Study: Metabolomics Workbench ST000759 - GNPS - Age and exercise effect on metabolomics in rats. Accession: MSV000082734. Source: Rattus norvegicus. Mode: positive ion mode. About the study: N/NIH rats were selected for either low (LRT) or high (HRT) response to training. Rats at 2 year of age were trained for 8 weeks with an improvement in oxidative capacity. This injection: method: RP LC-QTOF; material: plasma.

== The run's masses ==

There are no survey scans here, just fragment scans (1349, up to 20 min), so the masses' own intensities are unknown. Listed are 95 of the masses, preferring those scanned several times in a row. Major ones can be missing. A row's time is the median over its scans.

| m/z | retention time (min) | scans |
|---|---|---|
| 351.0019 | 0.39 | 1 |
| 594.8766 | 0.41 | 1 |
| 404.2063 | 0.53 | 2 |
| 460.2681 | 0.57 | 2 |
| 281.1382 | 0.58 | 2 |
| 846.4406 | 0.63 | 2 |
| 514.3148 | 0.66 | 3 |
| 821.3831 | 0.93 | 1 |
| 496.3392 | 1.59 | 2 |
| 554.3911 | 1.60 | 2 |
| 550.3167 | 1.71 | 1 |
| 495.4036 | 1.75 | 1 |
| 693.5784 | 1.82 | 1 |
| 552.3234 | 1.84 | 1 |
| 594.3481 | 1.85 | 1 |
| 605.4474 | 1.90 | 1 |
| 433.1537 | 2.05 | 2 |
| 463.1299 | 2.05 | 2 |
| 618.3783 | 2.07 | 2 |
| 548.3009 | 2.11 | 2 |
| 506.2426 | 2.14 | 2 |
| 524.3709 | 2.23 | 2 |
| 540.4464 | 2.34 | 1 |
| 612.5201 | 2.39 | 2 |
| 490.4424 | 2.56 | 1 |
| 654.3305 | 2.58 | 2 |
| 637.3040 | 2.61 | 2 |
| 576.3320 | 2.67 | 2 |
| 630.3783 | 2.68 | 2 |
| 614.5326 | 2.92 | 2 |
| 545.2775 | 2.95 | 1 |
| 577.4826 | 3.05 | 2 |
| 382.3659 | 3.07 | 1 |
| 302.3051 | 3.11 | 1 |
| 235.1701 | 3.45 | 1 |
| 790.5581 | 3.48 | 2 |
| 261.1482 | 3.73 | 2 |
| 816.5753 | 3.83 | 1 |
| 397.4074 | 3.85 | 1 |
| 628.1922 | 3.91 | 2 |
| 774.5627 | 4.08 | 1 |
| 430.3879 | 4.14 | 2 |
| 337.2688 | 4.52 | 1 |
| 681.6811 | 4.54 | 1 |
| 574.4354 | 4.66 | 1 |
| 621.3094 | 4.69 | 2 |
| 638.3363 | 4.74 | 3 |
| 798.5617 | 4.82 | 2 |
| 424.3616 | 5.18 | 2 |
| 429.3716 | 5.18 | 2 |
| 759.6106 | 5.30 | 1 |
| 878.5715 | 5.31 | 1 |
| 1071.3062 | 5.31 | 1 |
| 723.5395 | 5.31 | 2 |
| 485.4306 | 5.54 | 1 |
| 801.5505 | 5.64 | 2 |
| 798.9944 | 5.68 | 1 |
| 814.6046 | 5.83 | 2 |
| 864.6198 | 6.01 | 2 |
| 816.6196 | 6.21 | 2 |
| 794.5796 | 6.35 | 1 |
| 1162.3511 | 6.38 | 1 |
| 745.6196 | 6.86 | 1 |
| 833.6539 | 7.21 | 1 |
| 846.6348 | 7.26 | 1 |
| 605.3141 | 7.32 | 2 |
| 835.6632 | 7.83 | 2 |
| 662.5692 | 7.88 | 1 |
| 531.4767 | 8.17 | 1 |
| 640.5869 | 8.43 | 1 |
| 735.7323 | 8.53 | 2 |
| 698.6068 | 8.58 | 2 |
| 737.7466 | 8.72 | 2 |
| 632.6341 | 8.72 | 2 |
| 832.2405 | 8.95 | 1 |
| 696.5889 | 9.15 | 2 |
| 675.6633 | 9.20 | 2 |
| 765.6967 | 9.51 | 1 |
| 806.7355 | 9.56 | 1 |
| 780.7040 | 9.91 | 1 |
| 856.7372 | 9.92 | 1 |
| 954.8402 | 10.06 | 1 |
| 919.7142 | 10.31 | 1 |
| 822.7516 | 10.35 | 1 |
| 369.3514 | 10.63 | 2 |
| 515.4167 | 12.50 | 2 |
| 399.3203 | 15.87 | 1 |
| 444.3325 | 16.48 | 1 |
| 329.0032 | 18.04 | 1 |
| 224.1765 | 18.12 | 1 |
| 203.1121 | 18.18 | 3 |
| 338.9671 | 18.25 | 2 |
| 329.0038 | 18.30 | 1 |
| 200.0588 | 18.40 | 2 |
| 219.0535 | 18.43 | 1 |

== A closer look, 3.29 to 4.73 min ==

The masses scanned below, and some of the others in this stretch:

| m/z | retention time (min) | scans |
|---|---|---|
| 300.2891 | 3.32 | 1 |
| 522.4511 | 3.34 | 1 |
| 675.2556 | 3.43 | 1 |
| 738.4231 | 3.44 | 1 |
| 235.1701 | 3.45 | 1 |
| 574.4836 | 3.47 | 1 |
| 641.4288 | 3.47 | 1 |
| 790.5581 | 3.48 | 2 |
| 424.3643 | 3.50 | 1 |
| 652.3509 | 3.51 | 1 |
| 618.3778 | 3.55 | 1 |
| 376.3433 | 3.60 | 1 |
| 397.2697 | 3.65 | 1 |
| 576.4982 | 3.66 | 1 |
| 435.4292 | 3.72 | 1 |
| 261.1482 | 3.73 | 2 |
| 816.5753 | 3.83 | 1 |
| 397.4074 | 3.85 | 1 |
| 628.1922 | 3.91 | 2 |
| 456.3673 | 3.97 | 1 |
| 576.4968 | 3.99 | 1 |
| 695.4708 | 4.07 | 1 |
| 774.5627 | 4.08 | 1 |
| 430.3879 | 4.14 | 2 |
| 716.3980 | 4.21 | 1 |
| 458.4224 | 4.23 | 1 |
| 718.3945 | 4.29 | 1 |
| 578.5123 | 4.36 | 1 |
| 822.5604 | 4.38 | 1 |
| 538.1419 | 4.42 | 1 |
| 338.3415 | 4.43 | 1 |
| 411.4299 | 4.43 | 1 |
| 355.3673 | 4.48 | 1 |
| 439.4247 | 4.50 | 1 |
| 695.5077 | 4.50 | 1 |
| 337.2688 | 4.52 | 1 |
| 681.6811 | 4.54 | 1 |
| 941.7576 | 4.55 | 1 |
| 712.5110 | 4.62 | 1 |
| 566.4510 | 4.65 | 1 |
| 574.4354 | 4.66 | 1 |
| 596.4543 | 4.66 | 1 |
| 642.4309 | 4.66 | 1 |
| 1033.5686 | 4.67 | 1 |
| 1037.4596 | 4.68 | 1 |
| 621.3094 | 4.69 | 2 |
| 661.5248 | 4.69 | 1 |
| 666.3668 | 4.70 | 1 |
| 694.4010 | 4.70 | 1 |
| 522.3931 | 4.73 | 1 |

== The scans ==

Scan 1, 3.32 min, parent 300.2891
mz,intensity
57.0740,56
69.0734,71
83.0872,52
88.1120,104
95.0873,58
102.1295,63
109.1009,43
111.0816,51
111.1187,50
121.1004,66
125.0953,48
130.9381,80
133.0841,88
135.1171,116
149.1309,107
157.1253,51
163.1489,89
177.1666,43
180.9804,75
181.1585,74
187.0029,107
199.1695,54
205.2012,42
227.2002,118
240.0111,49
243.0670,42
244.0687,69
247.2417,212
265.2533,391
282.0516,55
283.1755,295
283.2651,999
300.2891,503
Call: Tentatively the lipid FA 18:1 (C18H34O2, [M+NH4]+). A better scan would help confirm this. Estimated probability 0.67.
Fragment ions: m/z 109.1009 C8H13+ | m/z 111.0816 C7H11O+ | m/z 135.1171 C10H15+ | m/z 163.1489 C12H19+ | m/z 199.1695 C12H23O2+ loss of C6H15N | m/z 227.2002 C14H27O2+ loss of C4H11N | m/z 247.2417 C18H31+ loss of 2 H2O + NH3 | m/z 265.2533 C18H33O+ loss of H2O + NH3 | m/z 283.2651 C18H35O2+ loss of NH3 | m/z 300.2891 precursor

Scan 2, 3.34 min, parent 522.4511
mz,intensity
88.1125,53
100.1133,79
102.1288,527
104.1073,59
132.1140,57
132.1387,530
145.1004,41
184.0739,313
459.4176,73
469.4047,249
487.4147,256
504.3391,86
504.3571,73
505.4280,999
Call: Precursor ion composition C32H60NO4+; no structure assigned.
Fragment ions: m/z 469.4047 C32H53O2+ loss of 2 H2O + NH3 | m/z 487.4147 C32H55O3+ loss of H2O + NH3 | m/z 505.4280 C32H57O4+ loss of NH3

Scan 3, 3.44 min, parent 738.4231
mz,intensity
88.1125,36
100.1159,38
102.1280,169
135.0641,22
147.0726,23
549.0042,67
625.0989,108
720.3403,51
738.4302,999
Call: Low-mass fragments fit 102.1280 C6H16N+, 88.1125 C5H14N+.

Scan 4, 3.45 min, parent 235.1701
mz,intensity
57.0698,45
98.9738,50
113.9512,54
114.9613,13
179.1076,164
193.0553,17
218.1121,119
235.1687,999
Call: Tentatively 3,5-Ditert-butyl-4-hydroxybenzaldehyde, CC(C)(C)c1cc(C=O)cc(C(C)(C)C)c1O or a related isomer (C15H22O2, [M+H]+).

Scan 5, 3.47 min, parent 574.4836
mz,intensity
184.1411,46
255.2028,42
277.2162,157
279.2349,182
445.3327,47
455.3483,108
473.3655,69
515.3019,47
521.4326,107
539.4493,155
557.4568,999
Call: Candidate ion formulas, none certain: C36H64NO4+ 0.42. Precursor loses H2O + NH3 to 539.4493.

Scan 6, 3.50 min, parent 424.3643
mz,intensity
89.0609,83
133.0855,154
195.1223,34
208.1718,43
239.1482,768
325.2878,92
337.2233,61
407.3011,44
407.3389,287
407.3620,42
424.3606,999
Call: Precursor loses NH3 to 407.3389. Low-mass fragments fit 89.0609 C4H9O2+.

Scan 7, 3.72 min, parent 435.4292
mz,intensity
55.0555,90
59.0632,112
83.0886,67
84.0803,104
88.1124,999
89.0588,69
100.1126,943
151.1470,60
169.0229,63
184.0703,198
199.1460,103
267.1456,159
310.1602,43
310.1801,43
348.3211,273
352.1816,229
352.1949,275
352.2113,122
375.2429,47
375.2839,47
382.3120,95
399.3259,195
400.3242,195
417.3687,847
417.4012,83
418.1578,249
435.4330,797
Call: Tentative composition C28H55N2O+.

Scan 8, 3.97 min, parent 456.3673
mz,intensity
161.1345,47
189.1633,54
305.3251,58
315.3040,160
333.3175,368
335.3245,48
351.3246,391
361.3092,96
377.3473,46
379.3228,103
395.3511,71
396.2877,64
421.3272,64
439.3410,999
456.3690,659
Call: Ion formula C26H50NO5+; adduct and structure open. Estimated probability 0.99.
Fragment ions: m/z 189.1633 C14H21+ | m/z 315.3040 C23H39+ | m/z 333.3175 C23H41O+ loss of C3H9NO4 | m/z 351.3246 C23H43O2+ loss of C3H7NO3 | m/z 361.3092 C24H41O2+ | m/z 379.3228 C24H43O3+ loss of C2H7NO2 | m/z 395.3511 C25H47O3+ loss of CH3NO2 | m/z 439.3410 C26H47O5+ loss of NH3 | m/z 456.3690 precursor

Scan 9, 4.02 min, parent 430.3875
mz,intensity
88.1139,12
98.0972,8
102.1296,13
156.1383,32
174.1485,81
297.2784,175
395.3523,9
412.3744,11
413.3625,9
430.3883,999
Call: Likely formula C25H51NO4 ([M+H]+, ion C25H52NO4+). Estimated probability 0.97. Likely class: Fatty Acyls.
Candidates for C25H51NO4 [M+H]+, with the chance of each: CCCCCCCCCCCCCCCC(=O)OC(C)CN(CC(C)O)CC(C)O (in silico) (0.17) | not listed (0.83)
Fragment ions: m/z 98.0972 C6H12N+ | m/z 156.1383 C9H18NO+ | m/z 174.1485 C9H20NO2+ | m/z 297.2784 C19H37O2+ loss of C6H15NO2 | m/z 395.3523 C25H47O3+ loss of H2O + NH3 | m/z 413.3625 C25H49O4+ loss of NH3 | m/z 430.3883 precursor

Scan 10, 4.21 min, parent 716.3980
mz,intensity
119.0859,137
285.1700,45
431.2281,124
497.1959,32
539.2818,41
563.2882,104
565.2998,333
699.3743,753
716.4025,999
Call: Candidate ion formulas, none certain: C31H62N3O13S+ 0.08. Precursor loses NH3 to 699.3743. Low-mass fragments fit 119.0859 C9H11+.

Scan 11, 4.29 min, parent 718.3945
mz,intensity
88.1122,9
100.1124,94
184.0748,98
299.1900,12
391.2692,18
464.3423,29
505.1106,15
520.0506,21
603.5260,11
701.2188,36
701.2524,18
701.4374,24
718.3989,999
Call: Low-mass fragments fit 100.1124 C6H14N+, 88.1122 C5H14N+.

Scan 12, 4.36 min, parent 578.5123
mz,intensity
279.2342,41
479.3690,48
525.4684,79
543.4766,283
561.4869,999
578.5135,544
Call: Likely formula C36H64O4 ([M+NH4]+, ion C36H68NO4+). Estimated probability 0.86. Likely class: Fatty Acyls.
Fragment ions: m/z 279.2342 C18H31O2+ | m/z 525.4684 C36H61O2+ loss of 2 H2O + NH3 | m/z 543.4766 C36H63O3+ loss of H2O + NH3 | m/z 561.4869 C36H65O4+ loss of NH3 | m/z 578.5135 precursor

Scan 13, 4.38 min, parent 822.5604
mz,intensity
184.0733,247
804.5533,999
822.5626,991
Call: Probably PC 38:6;O, C46H80NO9P, as [M+H]+. Estimated probability 0.83.
Fragment ions: m/z 184.0733 C5H15NO4P+ | m/z 804.5533 C46H79NO8P+ loss of H2O | m/z 822.5626 precursor

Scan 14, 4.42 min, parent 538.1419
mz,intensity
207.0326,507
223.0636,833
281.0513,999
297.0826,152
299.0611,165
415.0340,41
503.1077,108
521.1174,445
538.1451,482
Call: Precursor loses NH3 to 521.1174, H2O + NH3 to 503.1077.

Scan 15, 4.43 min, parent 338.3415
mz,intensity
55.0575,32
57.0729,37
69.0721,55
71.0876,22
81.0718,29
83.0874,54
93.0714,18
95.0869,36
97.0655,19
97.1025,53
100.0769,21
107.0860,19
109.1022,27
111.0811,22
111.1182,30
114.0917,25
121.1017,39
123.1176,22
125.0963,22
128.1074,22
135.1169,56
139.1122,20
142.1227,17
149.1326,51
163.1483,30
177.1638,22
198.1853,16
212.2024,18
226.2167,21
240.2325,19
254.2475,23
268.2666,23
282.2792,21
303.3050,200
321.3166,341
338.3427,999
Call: Ion formula C22H44NO+; adduct and structure open. Estimated probability 1.00. Likely class: Fatty Acyls.
Fragment ions: m/z 97.0655 C6H9O+ | m/z 97.1025 C7H13+ | m/z 100.0769 C5H10NO+ | m/z 107.0860 C8H11+ | m/z 109.1022 C8H13+ | m/z 111.0811 C7H11O+ | m/z 114.0917 C6H12NO+ | m/z 121.1017 C9H13+ | m/z 123.1176 C9H15+ | m/z 125.0963 C8H13O+ | m/z 128.1074 C7H14NO+ | m/z 135.1169 C10H15+ | m/z 139.1122 C9H15O+ loss of C13H29N | m/z 142.1227 C8H16NO+ loss of C14H28 | m/z 149.1326 C11H17+ | m/z 163.1483 C12H19+ | m/z 177.1638 C13H21+ | m/z 198.1853 C12H24NO+ loss of C10H20 | m/z 212.2024 C13H26NO+ loss of C9H18 | m/z 226.2167 C14H28NO+ loss of C8H16 | m/z 240.2325 C15H30NO+ loss of C7H14 | m/z 254.2475 C16H32NO+ loss of C6H12 | m/z 282.2792 C18H36NO+ loss of C4H8 | m/z 303.3050 C22H39+ loss of H2O + NH3 | m/z 321.3166 C22H41O+ loss of NH3 | m/z 338.3427 precursor

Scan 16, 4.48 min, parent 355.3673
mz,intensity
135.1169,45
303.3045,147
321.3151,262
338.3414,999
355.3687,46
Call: Tentative composition C22H47N2O+. Estimated probability 0.81.
Fragment ions: m/z 135.1169 C10H15+ | m/z 338.3414 C22H44NO+ loss of NH3 | m/z 355.3687 precursor

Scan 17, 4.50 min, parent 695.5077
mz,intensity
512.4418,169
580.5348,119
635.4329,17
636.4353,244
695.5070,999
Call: Lipid SM 32:2;O2 (C37H73N2O6P, [M+Na]+); chains and positions are not fixed. Estimated probability 0.96.
Fragment ions: m/z 636.4353 C34H64NNaO6P+ loss of C3H9N | m/z 695.5070 precursor

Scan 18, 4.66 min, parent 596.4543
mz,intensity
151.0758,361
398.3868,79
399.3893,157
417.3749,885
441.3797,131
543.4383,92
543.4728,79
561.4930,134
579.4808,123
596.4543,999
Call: Likely formula C34H58O7 ([M+NH4]+, ion C34H62NO7+). Estimated probability 0.93. Likely class: Prenol lipids.
Candidates for C34H58O7 [M+NH4]+, with the chance of each: Cc1c(OC2OC(CO)C(O)C(O)C2O)cc2c(c1C)OC(C)(CCCC(C)CCCC(C)CCCC(C)C)CC2 (in silico) (0.08) | Cc1c(C)c2c(c(C3OC(CO)C(O)C(O)C3O)c1O)CCC(C)(CCCC(C)CCCC(C)CCCC(C)C)O2 (0.05) | not listed (0.87)
Fragment ions: m/z 151.0758 C9H11O2+ | m/z 399.3893 C28H49N+• | m/z 417.3749 C28H49O2+ loss of C6H13NO5 | m/z 596.4543 precursor

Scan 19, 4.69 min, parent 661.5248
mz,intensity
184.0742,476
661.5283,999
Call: Fragments are those of a sphingomyelin. Mass fits SM 31:1;O2, C36H73N2O6P, as [M+H]+.
Fragment ions: m/z 184.0742 C5H15NO4P+ | m/z 661.5283 precursor

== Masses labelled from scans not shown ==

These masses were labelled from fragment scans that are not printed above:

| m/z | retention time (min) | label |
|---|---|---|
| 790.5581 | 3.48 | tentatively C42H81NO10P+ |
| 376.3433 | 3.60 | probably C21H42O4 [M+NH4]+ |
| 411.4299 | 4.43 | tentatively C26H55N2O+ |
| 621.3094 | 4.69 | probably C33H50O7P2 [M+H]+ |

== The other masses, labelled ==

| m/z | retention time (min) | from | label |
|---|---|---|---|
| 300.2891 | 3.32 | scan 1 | tentatively FA 18:1, C18H34O2 [M+NH4]+ |
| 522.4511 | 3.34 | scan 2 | C32H60NO4+ |
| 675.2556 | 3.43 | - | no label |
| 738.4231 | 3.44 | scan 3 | no label |
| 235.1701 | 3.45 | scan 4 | tentatively 3,5-Ditert-butyl-4-hydroxybenzaldehyde or an isomer, C15H22O2 [M+H]+, usually a lab contaminant |
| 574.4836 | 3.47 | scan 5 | no label |
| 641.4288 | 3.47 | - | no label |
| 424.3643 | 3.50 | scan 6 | no label |
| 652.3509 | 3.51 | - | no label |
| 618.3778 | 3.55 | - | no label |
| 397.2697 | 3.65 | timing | probably [M+K]+ of the molecule that gives 376.3433 (C21H42O4) |
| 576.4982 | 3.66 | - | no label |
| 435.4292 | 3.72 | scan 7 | tentatively C28H55N2O+ |
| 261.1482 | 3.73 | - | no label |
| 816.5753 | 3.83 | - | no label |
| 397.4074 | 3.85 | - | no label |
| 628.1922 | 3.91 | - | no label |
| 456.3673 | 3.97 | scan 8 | C26H50NO5+ |
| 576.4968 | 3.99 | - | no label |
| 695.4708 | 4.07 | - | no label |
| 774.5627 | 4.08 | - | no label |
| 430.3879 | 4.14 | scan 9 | probably C25H51NO4 [M+H]+ |
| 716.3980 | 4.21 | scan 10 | no label |
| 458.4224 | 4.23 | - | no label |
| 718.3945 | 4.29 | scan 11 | no label |
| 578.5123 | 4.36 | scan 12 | probably C36H64O4 [M+NH4]+ |
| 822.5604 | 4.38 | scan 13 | likely PC 38:6;O, C46H80NO9P [M+H]+ |
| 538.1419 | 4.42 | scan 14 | no label |
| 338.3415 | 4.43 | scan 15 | C22H44NO+ |
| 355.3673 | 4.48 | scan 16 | tentatively C22H47N2O+ |
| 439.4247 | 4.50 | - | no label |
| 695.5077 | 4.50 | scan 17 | SM 32:2;O2, C37H73N2O6P [M+Na]+ |
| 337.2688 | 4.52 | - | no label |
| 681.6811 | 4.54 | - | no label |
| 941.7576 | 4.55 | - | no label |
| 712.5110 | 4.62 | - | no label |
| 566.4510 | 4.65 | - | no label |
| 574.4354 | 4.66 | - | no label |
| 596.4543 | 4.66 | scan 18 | probably C34H58O7 [M+NH4]+ |
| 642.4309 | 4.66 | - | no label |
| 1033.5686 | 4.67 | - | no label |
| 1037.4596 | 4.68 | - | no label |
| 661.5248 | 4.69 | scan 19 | SM 31:1;O2, C36H73N2O6P [M+H]+ |
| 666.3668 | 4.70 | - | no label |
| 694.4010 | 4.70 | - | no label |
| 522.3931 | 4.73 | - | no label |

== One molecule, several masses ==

- At 3.60 min, 2 masses probably come from one molecule, C21H42O4: 376.3433 [M+NH4]+ and 397.2697 [M+K]+.